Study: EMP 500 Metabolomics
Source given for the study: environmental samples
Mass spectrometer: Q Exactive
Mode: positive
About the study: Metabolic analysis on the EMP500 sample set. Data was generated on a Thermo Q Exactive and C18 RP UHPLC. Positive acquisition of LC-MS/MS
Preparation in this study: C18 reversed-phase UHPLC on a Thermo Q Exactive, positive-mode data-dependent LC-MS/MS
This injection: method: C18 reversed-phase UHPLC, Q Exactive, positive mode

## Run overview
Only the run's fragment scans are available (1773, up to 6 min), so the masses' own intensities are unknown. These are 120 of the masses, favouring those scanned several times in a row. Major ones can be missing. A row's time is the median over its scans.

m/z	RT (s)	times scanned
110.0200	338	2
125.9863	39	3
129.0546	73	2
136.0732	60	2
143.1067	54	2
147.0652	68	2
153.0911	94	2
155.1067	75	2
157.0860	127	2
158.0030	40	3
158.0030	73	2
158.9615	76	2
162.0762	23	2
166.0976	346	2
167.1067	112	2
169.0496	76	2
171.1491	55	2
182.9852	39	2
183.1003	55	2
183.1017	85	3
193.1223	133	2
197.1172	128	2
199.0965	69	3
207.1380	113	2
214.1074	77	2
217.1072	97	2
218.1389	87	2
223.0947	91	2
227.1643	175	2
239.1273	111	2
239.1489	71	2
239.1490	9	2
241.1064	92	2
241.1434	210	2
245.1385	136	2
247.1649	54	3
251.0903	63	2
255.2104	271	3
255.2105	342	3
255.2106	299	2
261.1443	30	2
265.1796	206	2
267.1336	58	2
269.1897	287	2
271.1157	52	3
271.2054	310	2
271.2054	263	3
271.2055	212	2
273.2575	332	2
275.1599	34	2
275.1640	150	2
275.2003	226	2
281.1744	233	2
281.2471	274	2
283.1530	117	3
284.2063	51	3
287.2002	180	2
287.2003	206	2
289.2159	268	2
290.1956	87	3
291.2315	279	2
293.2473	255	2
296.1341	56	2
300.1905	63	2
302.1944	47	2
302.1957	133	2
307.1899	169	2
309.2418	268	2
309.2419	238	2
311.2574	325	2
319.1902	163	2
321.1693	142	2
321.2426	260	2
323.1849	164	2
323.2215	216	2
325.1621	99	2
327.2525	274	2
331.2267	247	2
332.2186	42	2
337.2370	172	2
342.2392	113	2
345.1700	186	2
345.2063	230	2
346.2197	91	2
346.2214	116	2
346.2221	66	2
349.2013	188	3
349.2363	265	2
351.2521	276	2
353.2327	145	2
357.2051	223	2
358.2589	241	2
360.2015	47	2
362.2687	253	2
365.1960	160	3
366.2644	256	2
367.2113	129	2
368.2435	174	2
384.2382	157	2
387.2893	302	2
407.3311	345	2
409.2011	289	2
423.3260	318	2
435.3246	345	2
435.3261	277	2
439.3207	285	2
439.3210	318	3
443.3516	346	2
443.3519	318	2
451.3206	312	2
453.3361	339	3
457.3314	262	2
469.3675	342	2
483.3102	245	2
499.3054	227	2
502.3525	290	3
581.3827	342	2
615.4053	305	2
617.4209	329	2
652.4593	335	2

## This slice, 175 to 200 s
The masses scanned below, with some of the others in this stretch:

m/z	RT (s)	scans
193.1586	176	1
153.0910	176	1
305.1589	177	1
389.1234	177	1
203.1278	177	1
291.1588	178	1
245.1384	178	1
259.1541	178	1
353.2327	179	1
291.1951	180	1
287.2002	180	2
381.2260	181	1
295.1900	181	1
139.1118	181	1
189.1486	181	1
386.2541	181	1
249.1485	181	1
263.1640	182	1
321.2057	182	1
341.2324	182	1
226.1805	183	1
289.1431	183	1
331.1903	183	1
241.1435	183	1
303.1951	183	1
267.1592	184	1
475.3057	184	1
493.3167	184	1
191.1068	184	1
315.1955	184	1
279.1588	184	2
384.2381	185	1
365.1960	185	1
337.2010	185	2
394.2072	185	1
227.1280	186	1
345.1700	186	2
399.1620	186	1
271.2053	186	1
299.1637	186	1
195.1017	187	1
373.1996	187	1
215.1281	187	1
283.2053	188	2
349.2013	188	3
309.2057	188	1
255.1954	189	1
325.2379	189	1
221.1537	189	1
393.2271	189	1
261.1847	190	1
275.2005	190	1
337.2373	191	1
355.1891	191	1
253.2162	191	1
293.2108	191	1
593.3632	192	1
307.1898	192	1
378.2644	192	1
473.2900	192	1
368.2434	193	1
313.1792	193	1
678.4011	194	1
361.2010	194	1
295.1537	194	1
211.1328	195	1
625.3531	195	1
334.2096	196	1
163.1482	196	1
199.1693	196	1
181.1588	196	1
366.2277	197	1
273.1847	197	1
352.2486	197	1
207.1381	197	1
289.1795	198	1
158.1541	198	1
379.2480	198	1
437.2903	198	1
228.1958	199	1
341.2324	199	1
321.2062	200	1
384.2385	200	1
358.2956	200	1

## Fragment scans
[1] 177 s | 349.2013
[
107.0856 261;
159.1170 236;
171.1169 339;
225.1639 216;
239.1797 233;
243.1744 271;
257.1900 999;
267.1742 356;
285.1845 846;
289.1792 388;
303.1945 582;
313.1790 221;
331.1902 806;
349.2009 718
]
Likely formula C20H28O5 ([M+H]+, ion C20H29O5+). (p = 0.94).
Assigned peaks: 349.2009 C20H29O5+ (precursor); 331.1902 C20H27O4+ (H2O lost); 313.1790 C20H25O3+ (2 H2O lost); 303.1945 C19H27O3+ (CH2O2 lost); 289.1792 C18H25O3+ (C2H4O2 lost); 285.1845 C19H25O2+ (CH2O2 + H2O lost); 267.1742 C19H23O+; 257.1900 C18H25O+ (C2H4O4 lost); 243.1744 C17H23O+; 239.1797 C18H23+; 225.1639 C17H21+; 171.1169 C13H15+; 107.0856 C8H11+

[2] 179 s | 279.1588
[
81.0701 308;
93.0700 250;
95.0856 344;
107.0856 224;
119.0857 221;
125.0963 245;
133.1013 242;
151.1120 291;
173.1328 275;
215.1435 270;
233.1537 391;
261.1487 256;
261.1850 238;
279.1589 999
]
Ion formula C16H23O4+; adduct and structure open. (p = 0.99).
Assigned peaks: 279.1589 C16H23O4+ (precursor); 261.1487 C16H21O3+ (H2O lost); 233.1537 C15H21O2+ (CH2O2 lost); 215.1435 C15H19O+ (CH2O2 + H2O lost); 151.1120 C10H15O+; 125.0963 C8H13O+; 119.0857 C9H11+; 107.0856 C8H11+; 95.0856 C7H11+; 93.0700 C7H9+; 81.0701 C6H9+

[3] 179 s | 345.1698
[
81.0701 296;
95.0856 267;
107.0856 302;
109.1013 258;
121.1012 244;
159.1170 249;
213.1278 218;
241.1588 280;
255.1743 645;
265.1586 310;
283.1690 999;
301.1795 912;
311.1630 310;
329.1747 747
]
Ion formula C20H25O5+; adduct and structure open. (p = 1.00).
Assigned peaks: 301.1795 C19H25O3+ (CO2 lost); 283.1690 C19H23O2+ (CH2O3 lost); 265.1586 C19H21O+ (CH4O4 lost); 255.1743 C18H23O+ (C2H2O4 lost); 241.1588 C17H21O+; 213.1278 C15H17O+; 109.1013 C8H13+; 107.0856 C8H11+; 95.0856 C7H11+; 81.0701 C6H9+

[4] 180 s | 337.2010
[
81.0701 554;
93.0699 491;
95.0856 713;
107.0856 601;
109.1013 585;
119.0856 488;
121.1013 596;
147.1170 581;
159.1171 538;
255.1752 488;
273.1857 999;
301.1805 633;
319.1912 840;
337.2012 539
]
Likely formula C19H28O5 ([M+H]+, ion C19H29O5+). (p = 0.82).
Assigned peaks: 337.2012 C19H29O5+ (precursor); 319.1912 C19H27O4+ (H2O lost); 301.1805 C19H25O3+ (2 H2O lost); 273.1857 C18H25O2+ (CH2O2 + H2O lost); 255.1752 C18H23O+; 119.0856 C9H11+; 109.1013 C8H13+; 107.0856 C8H11+; 95.0856 C7H11+; 93.0699 C7H9+; 81.0701 C6H9+

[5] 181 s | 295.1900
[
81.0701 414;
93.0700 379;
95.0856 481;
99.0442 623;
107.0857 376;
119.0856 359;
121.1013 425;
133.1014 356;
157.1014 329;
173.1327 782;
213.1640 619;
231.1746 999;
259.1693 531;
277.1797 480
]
Likely formula C17H26O4 ([M+H]+, ion C17H27O4+). (p = 0.92).
Assigned peaks: 277.1797 C17H25O3+ (H2O lost); 259.1693 C17H23O2+ (2 H2O lost); 231.1746 C16H23O+ (CH2O2 + H2O lost); 213.1640 C16H21+; 157.1014 C12H13+; 119.0856 C9H11+; 107.0857 C8H11+; 99.0442 C5H7O2+; 95.0856 C7H11+; 93.0700 C7H9+; 81.0701 C6H9+

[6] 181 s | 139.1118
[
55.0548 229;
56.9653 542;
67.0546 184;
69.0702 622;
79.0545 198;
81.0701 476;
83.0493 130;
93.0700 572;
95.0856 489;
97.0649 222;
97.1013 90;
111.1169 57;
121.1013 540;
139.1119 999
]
Ion formula C9H15O+; adduct and structure open. May be an in-source fragment. (p = 1.00).
Assigned peaks: 139.1119 C9H15O+ (precursor); 111.1169 C8H15+ (CO lost); 97.1013 C7H13+ (C2H2O lost); 97.0649 C6H9O+ (C3H6 lost); 95.0856 C7H11+ (C2H4O lost); 93.0700 C7H9+ (C2H6O lost); 83.0493 C5H7O+ (C4H8 lost); 81.0701 C6H9+ (C3H6O lost); 79.0545 C6H7+ (C3H8O lost); 69.0702 C5H9+ (C4H6O lost); 67.0546 C5H7+ (C4H8O lost); 55.0548 C4H7+ (C5H8O lost)

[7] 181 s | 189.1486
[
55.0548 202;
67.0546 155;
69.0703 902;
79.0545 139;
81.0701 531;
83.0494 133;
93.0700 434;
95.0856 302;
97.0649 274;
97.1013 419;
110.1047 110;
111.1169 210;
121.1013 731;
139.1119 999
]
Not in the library, but it fragments like 10-Methoxy-10-oxodecanoic acid (COC(=O)CCCCCCCCC(=O)O) offset by -27.9949 = -CO. Ion C10H21O3+, neutral C10H20O3. The formula is firmer than the structure.
Assigned peaks: 139.1119 C9H15O+; 111.1169 C8H15+ (C2H6O3 lost); 97.1013 C7H13+ (C3H8O3 lost); 97.0649 C6H9O+; 95.0856 C7H11+; 93.0700 C7H9+; 83.0494 C5H7O+; 81.0701 C6H9+; 79.0545 C6H7+; 69.0703 C5H9+; 67.0546 C5H7+; 55.0548 C4H7+

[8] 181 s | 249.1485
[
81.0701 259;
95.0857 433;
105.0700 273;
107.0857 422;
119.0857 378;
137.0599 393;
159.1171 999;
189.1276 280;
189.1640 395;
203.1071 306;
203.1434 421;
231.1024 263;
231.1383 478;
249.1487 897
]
Ion formula C15H21O3+; adduct and structure open. (p = 1.00).
Assigned peaks: 249.1487 C15H21O3+ (precursor); 231.1383 C15H19O2+ (H2O lost); 203.1434 C14H19O+ (CH2O2 lost); 203.1071 C13H15O2+ (C2H6O lost); 189.1276 C13H17O+ (C2H4O2 lost); 137.0599 C8H9O2+; 119.0857 C9H11+; 107.0857 C8H11+; 105.0700 C8H9+; 95.0857 C7H11+; 81.0701 C6H9+

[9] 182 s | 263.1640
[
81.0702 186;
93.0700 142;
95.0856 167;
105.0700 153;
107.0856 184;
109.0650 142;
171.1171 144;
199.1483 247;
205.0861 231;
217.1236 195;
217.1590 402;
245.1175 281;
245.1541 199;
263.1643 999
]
Ion formula C16H23O3+; adduct and structure open. (p = 1.00).
Structure candidates for C16H24O4 [M+H-H2O]+, most likely first: CC1CCCC=CC2CC(O)CC2C(O)C=CC(=O)O1 48%; other 52%
Assigned peaks: 263.1643 C16H23O3+ (precursor); 245.1541 C16H21O2+ (H2O lost); 217.1590 C15H21O+ (CH2O2 lost); 205.0861 C12H13O3+ (C4H10 lost); 199.1483 C15H19+ (CH2O2 + H2O lost); 171.1171 C13H15+ (C3H8O3 lost); 109.0650 C7H9O+; 107.0856 C8H11+; 105.0700 C8H9+; 95.0856 C7H11+; 93.0700 C7H9+; 81.0702 C6H9+

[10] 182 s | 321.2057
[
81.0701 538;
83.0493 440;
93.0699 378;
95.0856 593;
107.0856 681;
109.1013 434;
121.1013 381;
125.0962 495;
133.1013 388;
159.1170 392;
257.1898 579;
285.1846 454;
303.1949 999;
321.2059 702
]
Ion formula C19H29O4+; adduct and structure open. (p = 1.00).
Assigned peaks: 321.2059 C19H29O4+ (precursor); 303.1949 C19H27O3+ (H2O lost); 285.1846 C19H25O2+ (2 H2O lost); 257.1898 C18H25O+ (CH2O2 + H2O lost); 125.0962 C8H13O+; 109.1013 C8H13+; 107.0856 C8H11+; 95.0856 C7H11+; 93.0699 C7H9+; 83.0493 C5H7O+; 81.0701 C6H9+

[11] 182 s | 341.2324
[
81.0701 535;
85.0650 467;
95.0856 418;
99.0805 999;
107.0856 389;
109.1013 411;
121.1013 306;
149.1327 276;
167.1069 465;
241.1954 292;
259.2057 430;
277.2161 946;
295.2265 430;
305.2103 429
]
Ion formula C19H33O5+; adduct and structure open. (p = 0.97).
Assigned peaks: 305.2103 C19H29O3+ (2 H2O lost); 295.2265 C18H31O3+ (CH2O2 lost); 277.2161 C18H29O2+ (CH2O2 + H2O lost); 259.2057 C18H27O+; 241.1954 C18H25+; 167.1069 C10H15O2+; 149.1327 C11H17+; 109.1013 C8H13+; 107.0856 C8H11+; 99.0805 C6H11O+; 95.0856 C7H11+; 85.0650 C5H9O+; 81.0701 C6H9+

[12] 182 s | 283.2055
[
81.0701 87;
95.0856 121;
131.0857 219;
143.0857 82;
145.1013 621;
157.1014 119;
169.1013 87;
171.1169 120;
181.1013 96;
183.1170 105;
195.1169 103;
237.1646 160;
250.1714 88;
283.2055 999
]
Ion formula C20H27O+; adduct and structure open. (p = 1.00).
Assigned peaks: 283.2055 C20H27O+ (precursor); 250.1714 C19H22+•; 237.1646 C18H21+ (C2H6O lost); 195.1169 C15H15+ (C5H12O lost); 183.1170 C14H15+; 181.1013 C14H13+; 171.1169 C13H15+; 169.1013 C13H13+; 157.1014 C12H13+; 143.0857 C11H11+; 95.0856 C7H11+; 81.0701 C6H9+

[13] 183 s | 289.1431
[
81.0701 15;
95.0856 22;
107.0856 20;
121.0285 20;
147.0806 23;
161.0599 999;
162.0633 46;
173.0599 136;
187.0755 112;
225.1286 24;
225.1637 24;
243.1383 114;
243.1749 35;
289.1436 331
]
Ion formula C17H21O4+; adduct and structure open. (p = 1.00). Likely class: Prenol lipids.
Assigned peaks: 289.1436 C17H21O4+ (precursor); 243.1383 C16H19O2+ (CH2O2 lost); 187.0755 C12H11O2+; 173.0599 C11H9O2+; 161.0599 C10H9O2+

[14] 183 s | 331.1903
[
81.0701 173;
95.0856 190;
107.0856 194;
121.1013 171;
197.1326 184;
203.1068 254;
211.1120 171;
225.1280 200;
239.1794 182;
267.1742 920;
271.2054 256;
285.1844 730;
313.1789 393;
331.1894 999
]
Ion formula C20H27O4+; adduct and structure open. (p = 1.00).
Assigned peaks: 331.1894 C20H27O4+ (precursor); 313.1789 C20H25O3+ (H2O lost); 285.1844 C19H25O2+ (CH2O2 lost); 267.1742 C19H23O+ (CH2O2 + H2O lost); 239.1794 C18H23+ (C2H4O4 lost); 225.1280 C16H17O+; 211.1120 C15H15O+; 203.1068 C13H15O2+; 197.1326 C15H17+; 107.0856 C8H11+; 95.0856 C7H11+; 81.0701 C6H9+

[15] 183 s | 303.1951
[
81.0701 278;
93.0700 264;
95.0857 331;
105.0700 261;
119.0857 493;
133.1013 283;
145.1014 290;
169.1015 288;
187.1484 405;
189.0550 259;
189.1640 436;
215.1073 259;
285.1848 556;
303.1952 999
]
Ion formula C19H27O3+; adduct and structure open. (p = 1.00).
Assigned peaks: 303.1952 C19H27O3+ (precursor); 285.1848 C19H25O2+ (H2O lost); 215.1073 C14H15O2+ (C5H12O lost); 189.1640 C14H21+; 189.0550 C11H9O3+; 187.1484 C14H19+; 169.1015 C13H13+; 119.0857 C9H11+; 105.0700 C8H9+; 95.0857 C7H11+; 93.0700 C7H9+; 81.0701 C6H9+

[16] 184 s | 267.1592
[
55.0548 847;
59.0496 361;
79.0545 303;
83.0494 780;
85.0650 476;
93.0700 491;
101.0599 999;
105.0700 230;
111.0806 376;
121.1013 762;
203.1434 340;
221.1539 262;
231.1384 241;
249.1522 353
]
Ion formula C15H23O4+; adduct and structure open. (p = 1.00).
Assigned peaks: 231.1384 C15H19O2+ (2 H2O lost); 221.1539 C14H21O2+ (CH2O2 lost); 203.1434 C14H19O+ (CH2O2 + H2O lost); 111.0806 C7H11O+; 105.0700 C8H9+; 101.0599 C5H9O2+; 93.0700 C7H9+; 85.0650 C5H9O+; 83.0494 C5H7O+; 79.0545 C6H7+; 59.0496 C3H7O+; 55.0548 C4H7+

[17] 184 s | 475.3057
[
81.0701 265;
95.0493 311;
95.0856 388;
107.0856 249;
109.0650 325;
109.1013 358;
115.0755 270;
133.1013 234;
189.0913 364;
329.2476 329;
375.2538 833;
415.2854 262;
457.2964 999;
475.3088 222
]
Ion formula C28H43O6+; adduct and structure open. (p = 0.98).
Assigned peaks: 475.3088 C28H43O6+ (precursor); 457.2964 C28H41O5+ (H2O lost); 415.2854 C26H39O4+ (C2H4O2 lost); 375.2538 C23H35O4+; 329.2476 C22H33O2+; 189.0913 C12H13O2+; 115.0755 C6H11O2+; 109.1013 C8H13+; 109.0650 C7H9O+; 107.0856 C8H11+; 95.0856 C7H11+; 95.0493 C6H7O+; 81.0701 C6H9+

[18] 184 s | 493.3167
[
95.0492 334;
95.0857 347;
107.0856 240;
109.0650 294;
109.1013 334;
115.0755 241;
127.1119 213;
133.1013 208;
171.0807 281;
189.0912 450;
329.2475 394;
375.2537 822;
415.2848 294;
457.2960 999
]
Ion formula C28H45O7+; adduct and structure open. (p = 1.00).
Assigned peaks: 457.2960 C28H41O5+ (2 H2O lost); 415.2848 C26H39O4+ (C2H6O3 lost); 375.2537 C23H35O4+; 329.2475 C22H33O2+; 189.0912 C12H13O2+; 171.0807 C12H11O+; 127.1119 C8H15O+; 115.0755 C6H11O2+; 109.1013 C8H13+; 109.0650 C7H9O+; 107.0856 C8H11+; 95.0857 C7H11+; 95.0492 C6H7O+

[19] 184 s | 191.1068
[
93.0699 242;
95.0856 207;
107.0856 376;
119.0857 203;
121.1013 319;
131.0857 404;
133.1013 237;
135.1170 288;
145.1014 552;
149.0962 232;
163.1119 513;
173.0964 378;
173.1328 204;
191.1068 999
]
Ion formula C12H15O2+; adduct and structure open. (p = 1.00).
Assigned peaks: 191.1068 C12H15O2+ (precursor); 173.0964 C12H13O+ (H2O lost); 163.1119 C11H15O+ (CO lost); 119.0857 C9H11+ (C3H4O2 lost); 107.0856 C8H11+ (C4H4O2 lost); 95.0856 C7H11+ (C5H4O2 lost); 93.0699 C7H9+ (C5H6O2 lost)

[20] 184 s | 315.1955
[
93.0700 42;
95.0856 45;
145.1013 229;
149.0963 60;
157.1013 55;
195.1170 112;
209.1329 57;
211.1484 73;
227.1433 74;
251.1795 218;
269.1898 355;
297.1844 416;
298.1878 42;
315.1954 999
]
Ion formula C20H27O3+; adduct and structure open. (p = 1.00). Likely class: Prenol lipids.
Assigned peaks: 315.1954 C20H27O3+ (precursor); 297.1844 C20H25O2+ (H2O lost); 269.1898 C19H25O+ (CH2O2 lost); 251.1795 C19H23+ (CH2O2 + H2O lost); 227.1433 C16H19O+ (C4H8O2 lost); 211.1484 C16H19+; 209.1329 C16H17+; 195.1170 C15H15+; 157.1013 C12H13+; 95.0856 C7H11+; 93.0700 C7H9+

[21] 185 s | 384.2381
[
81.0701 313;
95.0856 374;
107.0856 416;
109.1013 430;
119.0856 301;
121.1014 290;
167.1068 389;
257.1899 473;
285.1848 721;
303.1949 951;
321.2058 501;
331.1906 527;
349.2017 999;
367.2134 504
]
Likely formula C20H30O6 ([M+NH4]+, ion C20H34NO6+). (p = 0.97).
Assigned peaks: 367.2134 C20H31O6+ (NH3 lost); 349.2017 C20H29O5+ (H2O + NH3 lost); 331.1906 C20H27O4+ (2 H2O + NH3 lost); 321.2058 C19H29O4+ (CH5NO2 lost); 303.1949 C19H27O3+; 285.1848 C19H25O2+; 257.1899 C18H25O+; 167.1068 C10H15O2+; 119.0856 C9H11+; 109.1013 C8H13+; 107.0856 C8H11+; 95.0856 C7H11+; 81.0701 C6H9+

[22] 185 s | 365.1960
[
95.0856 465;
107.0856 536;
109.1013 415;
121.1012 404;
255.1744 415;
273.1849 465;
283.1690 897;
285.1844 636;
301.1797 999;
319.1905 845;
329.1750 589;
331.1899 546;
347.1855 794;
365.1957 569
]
Likely formula C20H28O6 ([M+H]+, ion C20H29O6+). (p = 0.92).
Assigned peaks: 365.1957 C20H29O6+ (precursor); 347.1855 C20H27O5+ (H2O lost); 329.1750 C20H25O4+ (2 H2O lost); 319.1905 C19H27O4+ (CH2O2 lost); 301.1797 C19H25O3+ (CH2O2 + H2O lost); 285.1844 C19H25O2+ (CH4O4 lost); 283.1690 C19H23O2+; 273.1849 C18H25O2+ (C2H4O4 lost); 255.1744 C18H23O+; 109.1013 C8H13+; 107.0856 C8H11+; 95.0856 C7H11+

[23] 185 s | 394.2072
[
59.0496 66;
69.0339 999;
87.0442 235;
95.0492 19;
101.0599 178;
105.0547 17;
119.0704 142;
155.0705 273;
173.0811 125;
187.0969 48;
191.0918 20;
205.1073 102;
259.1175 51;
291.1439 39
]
Likely formula C17H28O9 ([M+NH4]+, ion C17H32NO9+). (p = 0.97). Likely class: Carboxylic acids and derivatives.
Structure candidates for C17H28O9 [M+NH4]+, most likely first: COC(=O)CC(C)OC(=O)CC(C)OC(=O)CC(C)OC(=O)CC(C)O (in silico) 18%; other 82%
Assigned peaks: 259.1175 C12H19O6+; 205.1073 C9H17O5+; 187.0969 C9H15O4+; 173.0811 C8H13O4+; 155.0705 C8H11O3+; 119.0704 C5H11O3+; 101.0599 C5H9O2+; 87.0442 C4H7O2+; 69.0339 C4H5O+; 59.0496 C3H7O+

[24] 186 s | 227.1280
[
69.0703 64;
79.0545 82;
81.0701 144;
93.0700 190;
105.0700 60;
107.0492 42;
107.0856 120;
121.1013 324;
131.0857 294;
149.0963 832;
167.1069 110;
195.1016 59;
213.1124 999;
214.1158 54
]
Likely formula C12H18O4 ([M+H]+, ion C12H19O4+). (p = 0.97).
Assigned peaks: 213.1124 C11H17O4+ (CH2 lost); 195.1016 C11H15O3+ (CH4O lost); 167.1069 C10H15O2+ (C2H4O2 lost); 107.0856 C8H11+; 107.0492 C7H7O+; 105.0700 C8H9+; 93.0700 C7H9+; 81.0701 C6H9+; 79.0545 C6H7+; 69.0703 C5H9+

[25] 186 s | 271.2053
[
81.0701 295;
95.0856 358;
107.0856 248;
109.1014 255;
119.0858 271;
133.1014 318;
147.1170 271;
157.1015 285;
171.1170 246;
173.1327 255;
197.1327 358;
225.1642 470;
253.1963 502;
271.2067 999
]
Ion formula C19H27O+; adduct and structure open. (p = 1.00).
Assigned peaks: 271.2067 C19H27O+ (precursor); 253.1963 C19H25+ (H2O lost); 225.1642 C17H21+ (C2H6O lost); 197.1327 C15H17+ (C4H10O lost); 171.1170 C13H15+; 157.1015 C12H13+; 119.0858 C9H11+; 109.1014 C8H13+; 107.0856 C8H11+; 95.0856 C7H11+; 81.0701 C6H9+

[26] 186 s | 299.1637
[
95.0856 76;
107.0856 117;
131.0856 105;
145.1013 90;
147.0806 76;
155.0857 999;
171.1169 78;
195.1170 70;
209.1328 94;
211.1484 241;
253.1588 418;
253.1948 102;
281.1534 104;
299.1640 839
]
Ion formula C19H23O3+; adduct and structure open. (p = 1.00).
Assigned peaks: 299.1640 C19H23O3+ (precursor); 281.1534 C19H21O2+ (H2O lost); 253.1588 C18H21O+ (CH2O2 lost); 211.1484 C16H19+ (C3H4O3 lost); 209.1328 C16H17+ (C3H6O3 lost); 195.1170 C15H15+; 171.1169 C13H15+; 155.0857 C12H11+; 147.0806 C10H11O+; 107.0856 C8H11+; 95.0856 C7H11+

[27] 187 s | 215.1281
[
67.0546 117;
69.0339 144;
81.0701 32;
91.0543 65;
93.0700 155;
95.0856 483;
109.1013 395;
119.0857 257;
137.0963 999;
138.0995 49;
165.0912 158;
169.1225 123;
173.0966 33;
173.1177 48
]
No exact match. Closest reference: 10-Methoxy-10-oxodecanoic acid, COC(=O)CCCCCCCCC(=O)O ([M+H]+ 217.1434), shifted by -2.0157 (-H2). Ion C11H19O4+, neutral C11H18O4. Treat the relationship as a lead only.
Assigned peaks: 169.1225 C10H17O2+ (CH2O2 lost); 165.0912 C10H13O2+; 137.0963 C9H13O+ (C2H6O3 lost); 119.0857 C9H11+; 109.1013 C8H13+; 95.0856 C7H11+; 93.0700 C7H9+; 91.0543 C7H7+; 81.0701 C6H9+; 69.0339 C4H5O+; 67.0546 C5H7+

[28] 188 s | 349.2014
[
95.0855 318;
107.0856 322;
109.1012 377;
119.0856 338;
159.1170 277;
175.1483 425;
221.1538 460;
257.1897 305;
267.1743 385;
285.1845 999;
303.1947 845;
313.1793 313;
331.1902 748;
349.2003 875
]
Appears at about the same time as scan 21, and the two masses fit one molecule, C20H30O6, as [M+NH4]+ there and [M+H-H2O]+ here. That would make the ion C20H29O5+.
Assigned peaks: 349.2003 C20H29O5+ (precursor); 331.1902 C20H27O4+ (H2O lost); 313.1793 C20H25O3+ (2 H2O lost); 303.1947 C19H27O3+ (CH2O2 lost); 285.1845 C19H25O2+ (CH2O2 + H2O lost); 267.1743 C19H23O+; 257.1897 C18H25O+ (C2H4O4 lost); 221.1538 C14H21O2+; 175.1483 C13H19+; 119.0856 C9H11+; 109.1012 C8H13+; 107.0856 C8H11+; 95.0855 C7H11+

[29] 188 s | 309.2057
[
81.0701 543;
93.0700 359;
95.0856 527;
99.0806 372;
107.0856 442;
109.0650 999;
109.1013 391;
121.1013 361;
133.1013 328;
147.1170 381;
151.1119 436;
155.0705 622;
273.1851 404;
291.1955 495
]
Ion formula C18H29O4+; adduct and structure open. (p = 0.99).
Assigned peaks: 291.1955 C18H27O3+ (H2O lost); 273.1851 C18H25O2+ (2 H2O lost); 155.0705 C8H11O3+; 151.1119 C10H15O+; 109.1013 C8H13+; 109.0650 C7H9O+; 107.0856 C8H11+; 99.0806 C6H11O+; 95.0856 C7H11+; 93.0700 C7H9+; 81.0701 C6H9+

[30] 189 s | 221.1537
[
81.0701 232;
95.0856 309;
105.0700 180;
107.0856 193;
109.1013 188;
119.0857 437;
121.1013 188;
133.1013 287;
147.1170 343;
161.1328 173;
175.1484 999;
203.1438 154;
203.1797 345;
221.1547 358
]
Ion formula C14H21O2+; adduct and structure open. (p = 1.00).
Structure candidates, most likely first: 1-oxacyclopentadeca-7,10,13-trien-2-one, O=C1CCCCC=CCC=CCC=CCO1 as [M+H]+ 6%; 1a,1b-dihomo-jasmonic acid, CCC=CCC1C(=O)CCC1CCCC(=O)O as [M+H-H2O]+ 6%; C=C1CCC=C(C)CCC2CC(=O)OCC12 as [M+H]+ 3%; other 85%
Assigned peaks: 221.1547 C14H21O2+ (precursor); 203.1438 C14H19O+ (H2O lost); 175.1484 C13H19+ (CH2O2 lost); 161.1328 C12H17+ (C2H4O2 lost); 119.0857 C9H11+; 109.1013 C8H13+; 107.0856 C8H11+; 105.0700 C8H9+; 95.0856 C7H11+; 81.0701 C6H9+

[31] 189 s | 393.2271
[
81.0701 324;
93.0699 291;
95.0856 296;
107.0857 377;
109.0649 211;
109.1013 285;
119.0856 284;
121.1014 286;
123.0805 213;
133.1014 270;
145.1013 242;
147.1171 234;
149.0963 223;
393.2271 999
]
Likely formula C22H32O6 ([M+H]+, ion C22H33O6+). (p = 0.82).
Structure candidates for C22H32O6 [M+H]+, most likely first: Akaeolide, CCCC1C(=O)C2CCC3(C)CC(C)C(O3)C(O)C=C(C)C(=O)CC1OC2=O 9%; 10-hydroperoxy-h4-neuroprostane, CCC=CCC1C2CC(OO2)C1C=CC(CC=CCC=CCCC(=O)O)OO 8%; 11-Hydroperoxy-H4-neuroprostane, CCC=CCC=CCC=CCC(C=CC1C2CC(OO2)C1CCC(=O)O)OO 5%; other 78%
Assigned peaks: 393.2271 C22H33O6+ (precursor); 123.0805 C8H11O+; 119.0856 C9H11+; 109.1013 C8H13+; 109.0649 C7H9O+; 107.0857 C8H11+; 95.0856 C7H11+; 93.0699 C7H9+; 81.0701 C6H9+

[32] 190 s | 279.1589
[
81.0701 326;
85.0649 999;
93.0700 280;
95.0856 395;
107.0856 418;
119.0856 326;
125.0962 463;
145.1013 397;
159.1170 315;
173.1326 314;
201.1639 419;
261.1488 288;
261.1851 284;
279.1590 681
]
Ion formula C16H23O4+; adduct and structure open. (p = 0.99).
Assigned peaks: 279.1590 C16H23O4+ (precursor); 261.1488 C16H21O3+ (H2O lost); 201.1639 C15H21+ (CH2O4 lost); 125.0962 C8H13O+; 119.0856 C9H11+; 107.0856 C8H11+; 95.0856 C7H11+; 93.0700 C7H9+; 85.0649 C5H9O+; 81.0701 C6H9+

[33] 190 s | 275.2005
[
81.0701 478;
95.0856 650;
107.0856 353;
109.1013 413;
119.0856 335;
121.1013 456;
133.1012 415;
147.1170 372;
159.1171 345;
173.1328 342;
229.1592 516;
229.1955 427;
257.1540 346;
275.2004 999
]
Ion formula C18H27O2+; adduct and structure open. (p = 1.00).
Assigned peaks: 275.2004 C18H27O2+ (precursor); 229.1955 C17H25+ (CH2O2 lost); 229.1592 C16H21O+ (C2H6O lost); 119.0856 C9H11+; 109.1013 C8H13+; 107.0856 C8H11+; 95.0856 C7H11+; 81.0701 C6H9+

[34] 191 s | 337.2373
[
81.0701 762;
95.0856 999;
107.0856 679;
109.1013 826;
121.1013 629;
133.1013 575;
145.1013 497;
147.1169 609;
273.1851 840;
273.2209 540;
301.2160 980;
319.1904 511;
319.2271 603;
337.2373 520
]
Ion formula C20H33O4+; adduct and structure open. (p = 1.00).
Assigned peaks: 337.2373 C20H33O4+ (precursor); 319.2271 C20H31O3+ (H2O lost); 301.2160 C20H29O2+ (2 H2O lost); 273.2209 C19H29O+ (CH2O2 + H2O lost); 273.1851 C18H25O2+; 109.1013 C8H13+; 107.0856 C8H11+; 95.0856 C7H11+; 81.0701 C6H9+

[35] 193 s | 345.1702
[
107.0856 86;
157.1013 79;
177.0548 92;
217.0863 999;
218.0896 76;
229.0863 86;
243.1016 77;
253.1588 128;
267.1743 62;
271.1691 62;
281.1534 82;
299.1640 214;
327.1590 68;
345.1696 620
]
Ion formula C20H25O5+; adduct and structure open. (p = 1.00). Likely class: Prenol lipids.
Assigned peaks: 345.1696 C20H25O5+ (precursor); 327.1590 C20H23O4+ (H2O lost); 299.1640 C19H23O3+ (CH2O2 lost); 281.1534 C19H21O2+ (CH2O2 + H2O lost); 271.1691 C18H23O2+ (C2H2O3 lost); 267.1743 C19H23O+ (CH2O4 lost); 253.1588 C18H21O+ (C2H4O4 lost); 243.1016 C15H15O3+; 229.0863 C14H13O3+; 217.0863 C13H13O3+; 177.0548 C10H9O3+; 157.1013 C12H13+; 107.0856 C8H11+

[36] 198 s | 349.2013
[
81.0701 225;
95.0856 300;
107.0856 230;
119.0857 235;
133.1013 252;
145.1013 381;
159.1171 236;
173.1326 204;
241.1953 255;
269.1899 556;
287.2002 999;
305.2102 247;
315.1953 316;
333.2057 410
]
This mass peaks at the same time as that of scan 21, and the two masses fit one molecule, C20H30O6, as [M+NH4]+ there and [M+H-H2O]+ here. The ion is then C20H29O5+.
Assigned peaks: 305.2102 C19H29O3+ (CO2 lost); 287.2002 C19H27O2+ (CH2O3 lost); 269.1899 C19H25O+ (CH4O4 lost); 241.1953 C18H25+; 119.0857 C9H11+; 107.0856 C8H11+; 95.0856 C7H11+; 81.0701 C6H9+

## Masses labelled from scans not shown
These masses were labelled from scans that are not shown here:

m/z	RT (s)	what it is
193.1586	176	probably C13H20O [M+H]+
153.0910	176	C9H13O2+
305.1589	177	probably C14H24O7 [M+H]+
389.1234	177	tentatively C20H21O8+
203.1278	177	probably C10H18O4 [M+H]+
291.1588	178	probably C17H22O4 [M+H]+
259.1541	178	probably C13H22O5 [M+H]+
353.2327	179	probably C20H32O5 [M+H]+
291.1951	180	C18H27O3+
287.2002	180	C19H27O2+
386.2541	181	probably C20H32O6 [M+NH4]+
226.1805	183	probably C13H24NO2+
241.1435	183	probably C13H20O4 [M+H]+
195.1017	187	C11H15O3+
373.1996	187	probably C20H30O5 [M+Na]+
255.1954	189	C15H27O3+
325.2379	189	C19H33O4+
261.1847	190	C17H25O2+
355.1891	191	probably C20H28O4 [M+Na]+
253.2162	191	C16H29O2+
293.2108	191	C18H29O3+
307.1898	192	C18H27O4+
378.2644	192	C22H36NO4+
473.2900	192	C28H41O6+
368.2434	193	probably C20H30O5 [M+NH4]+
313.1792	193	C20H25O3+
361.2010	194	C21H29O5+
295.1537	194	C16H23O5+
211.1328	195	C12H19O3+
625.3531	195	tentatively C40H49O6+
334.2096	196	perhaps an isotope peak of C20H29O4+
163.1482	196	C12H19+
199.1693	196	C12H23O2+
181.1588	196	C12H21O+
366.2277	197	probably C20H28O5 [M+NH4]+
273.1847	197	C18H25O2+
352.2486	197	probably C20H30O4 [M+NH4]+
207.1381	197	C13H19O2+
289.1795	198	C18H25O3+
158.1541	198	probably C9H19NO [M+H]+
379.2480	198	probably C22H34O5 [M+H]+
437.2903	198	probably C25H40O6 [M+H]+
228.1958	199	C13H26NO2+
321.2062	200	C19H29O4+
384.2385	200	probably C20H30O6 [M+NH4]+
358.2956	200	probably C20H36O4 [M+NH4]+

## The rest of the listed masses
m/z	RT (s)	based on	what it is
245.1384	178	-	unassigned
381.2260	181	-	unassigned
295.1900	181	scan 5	probably C17H26O4 [M+H]+
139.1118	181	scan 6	C9H15O+
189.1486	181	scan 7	C10H21O3+
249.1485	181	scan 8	C15H21O3+
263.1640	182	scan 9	C16H23O3+
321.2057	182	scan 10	C19H29O4+
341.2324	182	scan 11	C19H33O5+
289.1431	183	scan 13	C17H21O4+
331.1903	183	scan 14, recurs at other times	C20H27O4+ (perhaps background, or a peak's tail)
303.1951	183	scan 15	C19H27O3+
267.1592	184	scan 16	C15H23O4+
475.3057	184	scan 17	C28H43O6+
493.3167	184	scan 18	C28H45O7+
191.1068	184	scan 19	C12H15O2+
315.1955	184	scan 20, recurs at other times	C20H27O3+ (perhaps background, or a peak's tail)
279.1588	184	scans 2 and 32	C16H23O4+
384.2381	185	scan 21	probably C20H30O6 [M+NH4]+
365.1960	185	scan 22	probably C20H28O6 [M+H]+
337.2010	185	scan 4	probably C19H28O5 [M+H]+
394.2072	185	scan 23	probably C17H28O9 [M+NH4]+
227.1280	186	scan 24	probably C12H18O4 [M+H]+
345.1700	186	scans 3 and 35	C20H25O5+
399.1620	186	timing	probably [M+Na]+ of the molecule that gives 394.2072 (C17H28O9)
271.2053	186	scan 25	C19H27O+
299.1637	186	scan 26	C19H23O3+
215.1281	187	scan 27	probably C11H18O4 [M+H]+
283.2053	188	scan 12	C20H27O+
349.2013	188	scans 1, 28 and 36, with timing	probably [M+H-H2O]+ of the molecule that gives 384.2381 (C20H30O6)
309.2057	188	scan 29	C18H29O4+
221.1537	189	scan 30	C14H21O2+
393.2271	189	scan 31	probably C22H32O6 [M+H]+
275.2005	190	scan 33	C18H27O2+
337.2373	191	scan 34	C20H33O4+
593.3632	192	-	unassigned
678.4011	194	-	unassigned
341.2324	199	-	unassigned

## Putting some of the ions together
- At 185 s, 2 masses probably come from one molecule, C20H30O6: 384.2381 [M+NH4]+ and 349.2013 [M+H-H2O]+.
- At 185 s, 2 masses probably come from one molecule, C17H28O9: 394.2072 [M+NH4]+ and 399.1620 [M+Na]+.